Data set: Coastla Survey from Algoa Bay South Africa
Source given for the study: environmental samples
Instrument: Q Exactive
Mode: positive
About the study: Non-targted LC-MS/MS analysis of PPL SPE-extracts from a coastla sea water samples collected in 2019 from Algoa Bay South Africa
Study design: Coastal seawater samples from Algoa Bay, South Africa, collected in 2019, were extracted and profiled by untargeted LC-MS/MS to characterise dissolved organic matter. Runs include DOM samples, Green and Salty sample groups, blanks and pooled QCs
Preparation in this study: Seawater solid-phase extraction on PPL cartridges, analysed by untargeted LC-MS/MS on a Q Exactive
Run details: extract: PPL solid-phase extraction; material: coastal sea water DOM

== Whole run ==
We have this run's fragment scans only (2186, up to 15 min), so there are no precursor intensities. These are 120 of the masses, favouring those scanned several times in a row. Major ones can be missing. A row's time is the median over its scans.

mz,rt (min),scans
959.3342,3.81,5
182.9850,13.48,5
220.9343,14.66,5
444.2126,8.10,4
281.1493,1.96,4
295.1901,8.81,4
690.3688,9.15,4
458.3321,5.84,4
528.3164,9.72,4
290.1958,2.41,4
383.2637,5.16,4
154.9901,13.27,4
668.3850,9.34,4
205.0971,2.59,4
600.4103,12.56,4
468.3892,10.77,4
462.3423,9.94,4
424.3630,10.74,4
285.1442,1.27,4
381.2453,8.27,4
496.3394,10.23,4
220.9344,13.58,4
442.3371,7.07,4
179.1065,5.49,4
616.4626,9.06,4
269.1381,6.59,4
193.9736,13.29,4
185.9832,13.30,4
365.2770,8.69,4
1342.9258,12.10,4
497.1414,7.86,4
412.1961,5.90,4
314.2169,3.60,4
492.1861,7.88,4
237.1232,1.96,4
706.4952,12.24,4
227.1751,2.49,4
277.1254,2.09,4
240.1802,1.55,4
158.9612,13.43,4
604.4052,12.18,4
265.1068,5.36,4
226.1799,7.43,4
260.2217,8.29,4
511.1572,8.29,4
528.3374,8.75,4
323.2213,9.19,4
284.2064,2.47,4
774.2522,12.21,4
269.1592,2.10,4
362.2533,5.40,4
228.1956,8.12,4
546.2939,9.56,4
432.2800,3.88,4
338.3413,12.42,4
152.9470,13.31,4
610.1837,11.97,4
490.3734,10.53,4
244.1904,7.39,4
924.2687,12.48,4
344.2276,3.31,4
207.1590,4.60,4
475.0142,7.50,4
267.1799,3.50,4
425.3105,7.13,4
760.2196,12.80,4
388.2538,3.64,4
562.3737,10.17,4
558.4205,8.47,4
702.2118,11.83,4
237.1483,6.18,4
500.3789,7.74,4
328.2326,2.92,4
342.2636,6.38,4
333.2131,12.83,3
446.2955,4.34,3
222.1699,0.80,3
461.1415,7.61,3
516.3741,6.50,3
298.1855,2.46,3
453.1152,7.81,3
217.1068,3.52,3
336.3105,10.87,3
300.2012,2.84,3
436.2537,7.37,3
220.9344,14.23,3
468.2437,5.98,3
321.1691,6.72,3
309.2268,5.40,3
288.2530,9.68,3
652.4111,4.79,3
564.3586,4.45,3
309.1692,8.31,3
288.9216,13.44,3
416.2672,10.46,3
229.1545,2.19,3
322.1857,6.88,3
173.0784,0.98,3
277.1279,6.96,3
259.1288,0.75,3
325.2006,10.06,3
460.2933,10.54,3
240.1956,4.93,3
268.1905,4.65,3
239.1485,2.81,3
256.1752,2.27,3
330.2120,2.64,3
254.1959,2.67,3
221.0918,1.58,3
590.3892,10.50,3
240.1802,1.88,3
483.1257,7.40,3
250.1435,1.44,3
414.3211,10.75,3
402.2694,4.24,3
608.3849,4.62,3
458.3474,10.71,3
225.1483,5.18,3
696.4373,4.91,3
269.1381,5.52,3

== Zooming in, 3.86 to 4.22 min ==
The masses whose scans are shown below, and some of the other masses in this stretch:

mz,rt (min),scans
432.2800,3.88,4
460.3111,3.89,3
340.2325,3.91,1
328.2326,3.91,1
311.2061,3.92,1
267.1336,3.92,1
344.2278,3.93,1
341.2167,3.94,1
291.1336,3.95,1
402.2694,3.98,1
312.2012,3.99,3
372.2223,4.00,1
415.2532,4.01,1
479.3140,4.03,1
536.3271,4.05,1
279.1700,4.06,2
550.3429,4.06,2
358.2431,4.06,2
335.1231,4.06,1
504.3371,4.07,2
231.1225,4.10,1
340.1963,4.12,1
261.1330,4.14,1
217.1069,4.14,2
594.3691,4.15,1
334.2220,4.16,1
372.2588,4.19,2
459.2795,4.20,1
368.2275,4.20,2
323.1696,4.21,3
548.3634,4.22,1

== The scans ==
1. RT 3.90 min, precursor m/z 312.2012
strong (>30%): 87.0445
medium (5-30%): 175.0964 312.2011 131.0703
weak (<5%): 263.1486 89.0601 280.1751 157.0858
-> Likely formula C13H26O7 ([M+NH4]+, ion C13H30NO7+). Confidence 0.99. Class: Organooxygen compounds.
Peak formulas, by exact mass: 312.2011 C13H30NO7+ precursor; 280.1751 C12H26NO6+ (CH4O lost); 263.1486 C12H23O6+; 131.0703 C6H11O3+; 89.0601 C4H9O2+; 87.0445 C4H7O2+
Possible structures for C13H26O7 [M+NH4]+ (probability): COCCOCCOCCOCCOCCOC(C)=O, p=0.18; 2-methoxy-1,4,7,10,13,16-hexaoxacyclooctadecane, COC1COCCOCCOCCOCCOCCO1, p=0.07; COCCOCCOCCOCCOCCOCC=O, p=0.03; not listed, p=0.72

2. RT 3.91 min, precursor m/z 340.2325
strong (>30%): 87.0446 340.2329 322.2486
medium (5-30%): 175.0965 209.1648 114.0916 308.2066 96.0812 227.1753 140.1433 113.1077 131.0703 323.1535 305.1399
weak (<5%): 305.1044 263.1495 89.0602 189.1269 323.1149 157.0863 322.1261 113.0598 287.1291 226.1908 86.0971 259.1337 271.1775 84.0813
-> Ion formula C15H34NO7+; adduct and structure open. Another ion of the same compound would help confirm this. Confidence 0.97.
Peak formulas, by exact mass: 340.2329 C15H34NO7+ precursor; 308.2066 C14H30NO6+ (CH4O lost); 263.1495 C12H23O6+; 175.0965 C8H15O4+; 140.1433 C9H18N+; 131.0703 C6H11O3+; 114.0916 C6H12NO+; 96.0812 C6H10N+; 89.0602 C4H9O2+; 87.0446 C4H7O2+

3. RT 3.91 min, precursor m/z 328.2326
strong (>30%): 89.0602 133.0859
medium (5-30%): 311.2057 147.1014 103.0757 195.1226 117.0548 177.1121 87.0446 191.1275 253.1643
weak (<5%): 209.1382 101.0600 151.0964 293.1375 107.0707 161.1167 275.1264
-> Likely formula C14H30O7 ([M+NH4]+, ion C14H34NO7+). Confidence 1.00. Class: Organooxygen compounds.
Peak formulas, by exact mass: 253.1643 C11H25O6+ (C3H9NO lost); 209.1382 C9H21O5+; 195.1226 C8H19O5+; 177.1121 C8H17O4+; 147.1014 C7H15O3+; 133.0859 C6H13O3+; 117.0548 C5H9O3+; 103.0757 C5H11O2+; 89.0602 C4H9O2+; 87.0446 C4H7O2+
Possible structures for C14H30O7 [M+NH4]+ (probability): OCCCOCCOCCOCCOCCOCCCO, p=0.10; OCCCOCCCOCCOCCOCCOCCO (in silico), p=0.05; CC(O)COC(C)COCCOCCOCCOCCO (in silico), p=0.04; not listed, p=0.81

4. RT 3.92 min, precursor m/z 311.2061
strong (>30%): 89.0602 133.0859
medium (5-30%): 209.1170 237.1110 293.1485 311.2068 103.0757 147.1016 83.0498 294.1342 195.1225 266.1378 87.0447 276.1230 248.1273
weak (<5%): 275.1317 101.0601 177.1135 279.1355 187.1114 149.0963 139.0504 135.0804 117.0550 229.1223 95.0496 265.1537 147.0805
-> Appears at about the same time as scan 3, and together they fit one molecule, C14H30O7, as [M+NH4]+ there and [M+H]+ here. So this ion is probably C14H31O7+.
Peak formulas, by exact mass: 311.2068 C14H31O7+ precursor; 209.1170 C12H17O3+; 195.1225 C8H19O5+; 177.1135 C8H17O4+; 149.0963 C10H13O+; 147.1016 C7H15O3+; 135.0804 C9H11O+; 133.0859 C6H13O3+; 117.0550 C5H9O3+; 103.0757 C5H11O2+; 101.0601 C5H9O2+; 89.0602 C4H9O2+; 87.0447 C4H7O2+; 83.0498 C5H7O+

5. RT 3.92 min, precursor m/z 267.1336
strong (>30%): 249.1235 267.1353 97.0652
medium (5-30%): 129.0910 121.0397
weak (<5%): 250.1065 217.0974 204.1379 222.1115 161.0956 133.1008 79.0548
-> Likely formula C13H18N2O4 ([M+H]+, ion C13H19N2O4+). Confidence 0.84.
Peak formulas, by exact mass: 267.1353 C13H19N2O4+ precursor; 249.1235 C13H17N2O3+ (H2O lost); 129.0910 C7H13O2+; 121.0397 C6H5N2O+; 97.0652 C6H9O+
Possible structures for C13H18N2O4 [M+H]+ (probability): COc1cc(OC)nc(C2CCCCC2C(=O)O)n1, p=0.14; not listed, p=0.86

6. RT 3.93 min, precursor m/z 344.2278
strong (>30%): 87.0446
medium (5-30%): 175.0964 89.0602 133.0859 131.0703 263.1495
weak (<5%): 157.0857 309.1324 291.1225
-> Tentatively heptaethylene glycol, OCCOCCOCCOCCOCCOCCOCCO (C14H30O8, [M+NH4]+). Confidence 0.56.
Peak formulas, by exact mass: 263.1495 C12H23O6+; 175.0964 C8H15O4+; 133.0859 C6H13O3+; 131.0703 C6H11O3+; 89.0602 C4H9O2+; 87.0446 C4H7O2+
Possible structures for C14H30O8 [M+NH4]+ (probability): heptaethylene glycol, OCCOCCOCCOCCOCCOCCOCCO, p=0.56; not listed, p=0.44

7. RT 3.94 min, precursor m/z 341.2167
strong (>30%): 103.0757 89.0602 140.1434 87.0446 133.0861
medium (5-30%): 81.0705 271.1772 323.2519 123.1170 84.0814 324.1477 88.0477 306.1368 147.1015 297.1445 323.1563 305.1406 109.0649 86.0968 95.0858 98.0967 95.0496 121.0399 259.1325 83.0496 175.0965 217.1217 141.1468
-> By mass alone: 147.1015 C7H15O3+, 140.1434 C9H18N+, 133.0861 C6H13O3+, 123.1170 C9H15+, 109.0649 C7H9O+, 103.0757 C5H11O2+, 98.0967 C6H12N+, 95.0858 C7H11+, 95.0496 C6H7O+, 89.0602 C4H9O2+, 87.0446 C4H7O2+, 86.0968 C5H12N+, 84.0814 C5H10N+, 83.0496 C5H7O+, 81.0705 C6H9+. Possible markers: 133.0861 (polyethylene glycol unit), 89.0602 (polyethylene glycol unit), 84.0814 (lysine or pipecolate immonium). Formula: undetermined. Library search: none.

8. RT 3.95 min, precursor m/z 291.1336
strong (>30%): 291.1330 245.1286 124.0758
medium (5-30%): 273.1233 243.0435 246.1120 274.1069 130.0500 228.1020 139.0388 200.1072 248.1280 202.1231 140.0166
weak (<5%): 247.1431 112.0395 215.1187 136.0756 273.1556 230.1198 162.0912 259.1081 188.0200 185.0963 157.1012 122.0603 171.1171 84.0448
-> Ion formula C15H19N2O4+; adduct and structure open. Confidence 1.00.
Peak formulas, by exact mass: 291.1330 C15H19N2O4+ precursor; 273.1233 C15H17N2O3+ (H2O lost); 259.1081 C14H15N2O3+ (CH4O lost); 248.1280 C14H18NO3+ (HNCO lost); 246.1120 C14H16NO3+ (CH3NO lost); 245.1286 C14H17N2O2+ (CH2O2 lost); 228.1020 C14H14NO2+ (CH5NO2 lost); 215.1187 C13H15N2O+ (C2H4O3 lost); 202.1231 C13H16NO+ (C2H3NO3 lost); 200.1072 C13H14NO+ (C2H5NO3 lost); 185.0963 C13H13O+; 171.1171 C13H15+; 162.0912 C10H12NO+; 157.1012 C12H13+; 139.0388 C7H7O3+; 136.0756 C8H10NO+; 130.0500 C5H8NO3+; 124.0758 C7H10NO+; 122.0603 C7H8NO+; 112.0395 C5H6NO2+; 84.0448 C4H6NO+

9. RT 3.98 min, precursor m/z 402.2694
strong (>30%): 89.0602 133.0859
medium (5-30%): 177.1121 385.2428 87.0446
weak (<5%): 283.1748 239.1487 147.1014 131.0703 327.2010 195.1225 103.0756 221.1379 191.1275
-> Likely formula C17H36O9 ([M+NH4]+, ion C17H40NO9+). Confidence 0.98.
Peak formulas, by exact mass: 283.1748 C12H27O7+; 177.1121 C8H17O4+; 133.0859 C6H13O3+; 89.0602 C4H9O2+; 87.0446 C4H7O2+
Possible structures for C17H36O9 [M+NH4]+ (probability): COCCOCCOCCOCCOCCOCCOCCOCCO, p=0.23; OCCOCCOCCOCCCOCCOCCOCCOCCO (in silico), p=0.06; OCCOCCOCCCOCCOCCOCCOCCOCCO (in silico), p=0.03; not listed, p=0.68

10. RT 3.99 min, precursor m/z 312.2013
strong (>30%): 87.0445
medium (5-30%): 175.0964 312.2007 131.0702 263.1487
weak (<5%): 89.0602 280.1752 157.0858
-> Likely formula C13H26O7 ([M+NH4]+, ion C13H30NO7+). Confidence 0.99.
Peak formulas, by exact mass: 312.2007 C13H30NO7+ precursor; 280.1752 C12H26NO6+ (CH4O lost); 263.1487 C12H23O6+; 131.0702 C6H11O3+; 89.0602 C4H9O2+; 87.0445 C4H7O2+
Possible structures for C13H26O7 [M+NH4]+ (probability): COCCOCCOCCOCCOCCOC(C)=O, p=0.18; 2-methoxy-1,4,7,10,13,16-hexaoxacyclooctadecane, COC1COCCOCCOCCOCCOCCO1, p=0.07; COCCOCCOCCOCCOCCOCC=O, p=0.03; not listed, p=0.72

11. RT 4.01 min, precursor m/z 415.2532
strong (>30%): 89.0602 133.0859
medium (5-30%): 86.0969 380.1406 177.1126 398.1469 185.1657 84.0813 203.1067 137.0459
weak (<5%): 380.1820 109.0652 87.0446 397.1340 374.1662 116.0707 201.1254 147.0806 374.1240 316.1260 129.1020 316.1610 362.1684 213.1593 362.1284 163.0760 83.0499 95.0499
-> By mass alone: 137.0459 C5H5N4O+, 133.0859 C6H13O3+, 89.0602 C4H9O2+, 86.0969 C5H12N+, 84.0813 C5H10N+. Possible markers: 133.0859 (polyethylene glycol unit), 89.0602 (polyethylene glycol unit), 86.0969 (leucine or isoleucine immonium). Formula: undetermined. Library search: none.

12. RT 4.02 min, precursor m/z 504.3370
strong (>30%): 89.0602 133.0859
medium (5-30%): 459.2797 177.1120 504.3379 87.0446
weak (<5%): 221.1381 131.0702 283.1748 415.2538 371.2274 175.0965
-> Likely formula C22H46O11 ([M+NH4]+, ion C22H50NO11+). Confidence 0.94.
Peak formulas, by exact mass: 504.3379 C22H50NO11+ precursor; 459.2797 C20H43O11+ (C2H7N lost); 177.1120 C8H17O4+; 133.0859 C6H13O3+; 89.0602 C4H9O2+; 87.0446 C4H7O2+
Possible structures for C22H46O11 [M+NH4]+ (probability): CCOCCOCCOCCOCCOCCOCCOCCOCCOCCOCCO, p=0.62; OCCOCCOCCOCCOCCCCOCCOCCOCCOCCOCCO, p=0.03; not listed, p=0.35

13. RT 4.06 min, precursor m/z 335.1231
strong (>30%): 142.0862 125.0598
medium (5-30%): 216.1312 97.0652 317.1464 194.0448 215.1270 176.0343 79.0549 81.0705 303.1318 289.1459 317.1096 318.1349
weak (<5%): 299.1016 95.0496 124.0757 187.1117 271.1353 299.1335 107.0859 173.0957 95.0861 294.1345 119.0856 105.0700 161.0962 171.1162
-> Tentative composition C16H19N2O6+. Confidence 0.80.
Peak formulas, by exact mass: 194.0448 C9H8NO4+; 176.0343 C9H6NO3+; 142.0862 C7H12NO2+; 125.0598 C7H9O2+; 124.0757 C7H10NO+; 97.0652 C6H9O+; 95.0496 C6H7O+; 81.0705 C6H9+; 79.0549 C6H7+

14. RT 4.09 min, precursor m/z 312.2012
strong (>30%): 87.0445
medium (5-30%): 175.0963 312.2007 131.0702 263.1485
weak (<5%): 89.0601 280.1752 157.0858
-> Likely formula C13H26O7 ([M+NH4]+, ion C13H30NO7+). Confidence 0.99. Class: Organooxygen compounds.
Peak formulas, by exact mass: 312.2007 C13H30NO7+ precursor; 280.1752 C12H26NO6+ (CH4O lost); 263.1485 C12H23O6+; 131.0702 C6H11O3+; 89.0601 C4H9O2+; 87.0445 C4H7O2+
Possible structures for C13H26O7 [M+NH4]+ (probability): COCCOCCOCCOCCOCCOC(C)=O, p=0.18; 2-methoxy-1,4,7,10,13,16-hexaoxacyclooctadecane, COC1COCCOCCOCCOCCOCCO1, p=0.07; COCCOCCOCCOCCOCCOCC=O, p=0.03; not listed, p=0.72

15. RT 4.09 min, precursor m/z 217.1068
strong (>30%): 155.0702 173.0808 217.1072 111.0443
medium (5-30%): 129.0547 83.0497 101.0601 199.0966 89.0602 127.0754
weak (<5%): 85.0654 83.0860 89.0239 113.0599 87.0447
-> Ion formula C10H17O5+; adduct and structure open. Confidence 0.99.
Peak formulas, by exact mass: 217.1072 C10H17O5+ precursor; 199.0966 C10H15O4+ (H2O lost); 173.0808 C8H13O4+ (C2H4O lost); 155.0702 C8H11O3+ (C2H6O2 lost); 129.0547 C6H9O3+ (C4H8O2 lost); 127.0754 C7H11O2+ (C3H6O3 lost); 111.0443 C6H7O2+; 101.0601 C5H9O2+; 89.0602 C4H9O2+; 83.0497 C5H7O+

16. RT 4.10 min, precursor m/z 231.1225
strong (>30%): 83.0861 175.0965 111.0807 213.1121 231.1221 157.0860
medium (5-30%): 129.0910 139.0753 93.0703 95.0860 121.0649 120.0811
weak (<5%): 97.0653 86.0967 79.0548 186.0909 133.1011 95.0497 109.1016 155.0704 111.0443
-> Ion formula C11H19O5+; adduct and structure open. Confidence 0.99.
Peak formulas, by exact mass: 231.1221 C11H19O5+ precursor; 213.1121 C11H17O4+ (H2O lost); 175.0965 C8H15O4+ (C3H4O lost); 157.0860 C8H13O3+ (C3H6O2 lost); 139.0753 C8H11O2+ (C3H8O3 lost); 129.0910 C7H13O2+; 121.0649 C8H9O+; 111.0807 C7H11O+; 97.0653 C6H9O+; 95.0860 C7H11+; 93.0703 C7H9+; 83.0861 C6H11+; 79.0548 C6H7+
Possible structures for C11H18O5 [M+H]+ (probability): 8-(oxiran-2-ylmethoxy)-8-oxooctanoic acid, O=C(O)CCCCCCC(=O)OCC1CO1, p=0.24; O=C1CCCCCCC(=O)OC(CO)CO1 (in silico), p=0.03; not listed, p=0.73

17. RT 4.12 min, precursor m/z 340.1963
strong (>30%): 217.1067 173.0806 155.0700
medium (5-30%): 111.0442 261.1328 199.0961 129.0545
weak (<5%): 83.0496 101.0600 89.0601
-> Likely formula C14H26O8 ([M+NH4]+, ion C14H30NO8+). Much of the strong signal is not assigned to this ion.

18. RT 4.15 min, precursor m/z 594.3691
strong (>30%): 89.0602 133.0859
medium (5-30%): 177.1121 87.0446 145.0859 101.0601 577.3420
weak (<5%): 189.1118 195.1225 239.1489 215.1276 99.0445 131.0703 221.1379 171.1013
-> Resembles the [M+NH4]+ spectrum of dodecaethylene glycol (OCCOCCOCCOCCOCCOCCOCCOCCOCCOCCOCCOCCO, m/z 564.3590); the precursor differs by +CH2O. 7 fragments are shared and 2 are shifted. Likely C25H52O14, observed as [M+NH4]+. The formula is firmer than the structure.
Peak formulas, by exact mass: 221.1379 C10H21O5+; 177.1121 C8H17O4+; 133.0859 C6H13O3+; 131.0703 C6H11O3+; 89.0602 C4H9O2+; 87.0446 C4H7O2+

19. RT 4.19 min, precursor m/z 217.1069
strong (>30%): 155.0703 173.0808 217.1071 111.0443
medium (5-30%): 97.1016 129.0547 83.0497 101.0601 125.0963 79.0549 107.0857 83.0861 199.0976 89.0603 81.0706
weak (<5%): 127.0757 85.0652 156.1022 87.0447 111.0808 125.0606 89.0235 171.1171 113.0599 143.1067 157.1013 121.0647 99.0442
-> Ion formula C10H17O5+; adduct and structure open. Confidence 0.99.
Peak formulas, by exact mass: 217.1071 C10H17O5+ precursor; 199.0976 C10H15O4+ (H2O lost); 173.0808 C8H13O4+ (C2H4O lost); 155.0703 C8H11O3+ (C2H6O2 lost); 129.0547 C6H9O3+ (C4H8O2 lost); 127.0757 C7H11O2+ (C3H6O3 lost); 125.0963 C8H13O+ (C2H4O4 lost); 111.0443 C6H7O2+; 107.0857 C8H11+; 101.0601 C5H9O2+; 97.1016 C7H13+; 89.0603 C4H9O2+; 85.0652 C5H9O+; 83.0861 C6H11+; 83.0497 C5H7O+; 81.0706 C6H9+; 79.0549 C6H7+

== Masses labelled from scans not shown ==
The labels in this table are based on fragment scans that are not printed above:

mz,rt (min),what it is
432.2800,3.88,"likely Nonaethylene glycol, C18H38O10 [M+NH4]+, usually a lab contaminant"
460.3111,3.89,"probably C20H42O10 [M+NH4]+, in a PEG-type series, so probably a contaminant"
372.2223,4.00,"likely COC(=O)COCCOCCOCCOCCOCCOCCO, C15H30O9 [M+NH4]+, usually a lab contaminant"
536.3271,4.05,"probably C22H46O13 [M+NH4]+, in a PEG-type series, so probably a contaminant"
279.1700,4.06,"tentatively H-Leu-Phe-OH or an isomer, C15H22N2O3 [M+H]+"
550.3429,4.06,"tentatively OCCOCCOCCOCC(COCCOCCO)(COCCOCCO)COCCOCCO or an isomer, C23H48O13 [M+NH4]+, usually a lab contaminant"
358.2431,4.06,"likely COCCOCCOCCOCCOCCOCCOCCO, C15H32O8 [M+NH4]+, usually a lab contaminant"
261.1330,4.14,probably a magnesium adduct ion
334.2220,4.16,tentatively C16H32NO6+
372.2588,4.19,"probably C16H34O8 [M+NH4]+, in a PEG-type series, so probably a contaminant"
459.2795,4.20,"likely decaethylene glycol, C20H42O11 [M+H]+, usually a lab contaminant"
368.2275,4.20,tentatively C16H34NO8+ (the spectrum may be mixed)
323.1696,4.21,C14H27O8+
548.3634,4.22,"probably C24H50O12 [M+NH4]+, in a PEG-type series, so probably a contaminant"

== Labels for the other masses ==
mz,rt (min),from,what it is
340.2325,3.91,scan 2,probably C15H34NO7+
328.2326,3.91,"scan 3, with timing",probably [M+NH4]+ of the molecule that gives 311.2061 (C14H30O7)
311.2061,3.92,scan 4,probably C14H30O7 [M+H]+
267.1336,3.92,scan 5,probably C13H18N2O4 [M+H]+
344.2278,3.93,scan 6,"tentatively heptaethylene glycol, C14H30O8 [M+NH4]+, usually a lab contaminant"
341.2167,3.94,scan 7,unassigned
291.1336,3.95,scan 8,C15H19N2O4+
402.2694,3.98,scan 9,"probably C17H36O9 [M+NH4]+, in a PEG-type series, so probably a contaminant"
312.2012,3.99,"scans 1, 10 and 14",probably C13H26O7 [M+NH4]+
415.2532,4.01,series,"probably an ethoxylated polymer, one of a series with steps of C2H4O"
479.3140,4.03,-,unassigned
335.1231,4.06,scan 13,tentatively C16H19N2O6+
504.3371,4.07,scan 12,"probably C22H46O11 [M+NH4]+, in a PEG-type series, so probably a contaminant"
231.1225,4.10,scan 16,C11H19O5+
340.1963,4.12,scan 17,probably C14H26O8 [M+NH4]+ (the spectrum may be mixed)
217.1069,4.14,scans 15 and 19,C10H17O5+
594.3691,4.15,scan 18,"probably C25H52O14 [M+NH4]+, in a PEG-type series, so probably a contaminant"

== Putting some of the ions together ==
- At 3.92 min, 2 masses probably come from one molecule, C14H30O7: 311.2061 [M+H]+ and 328.2326 [M+NH4]+.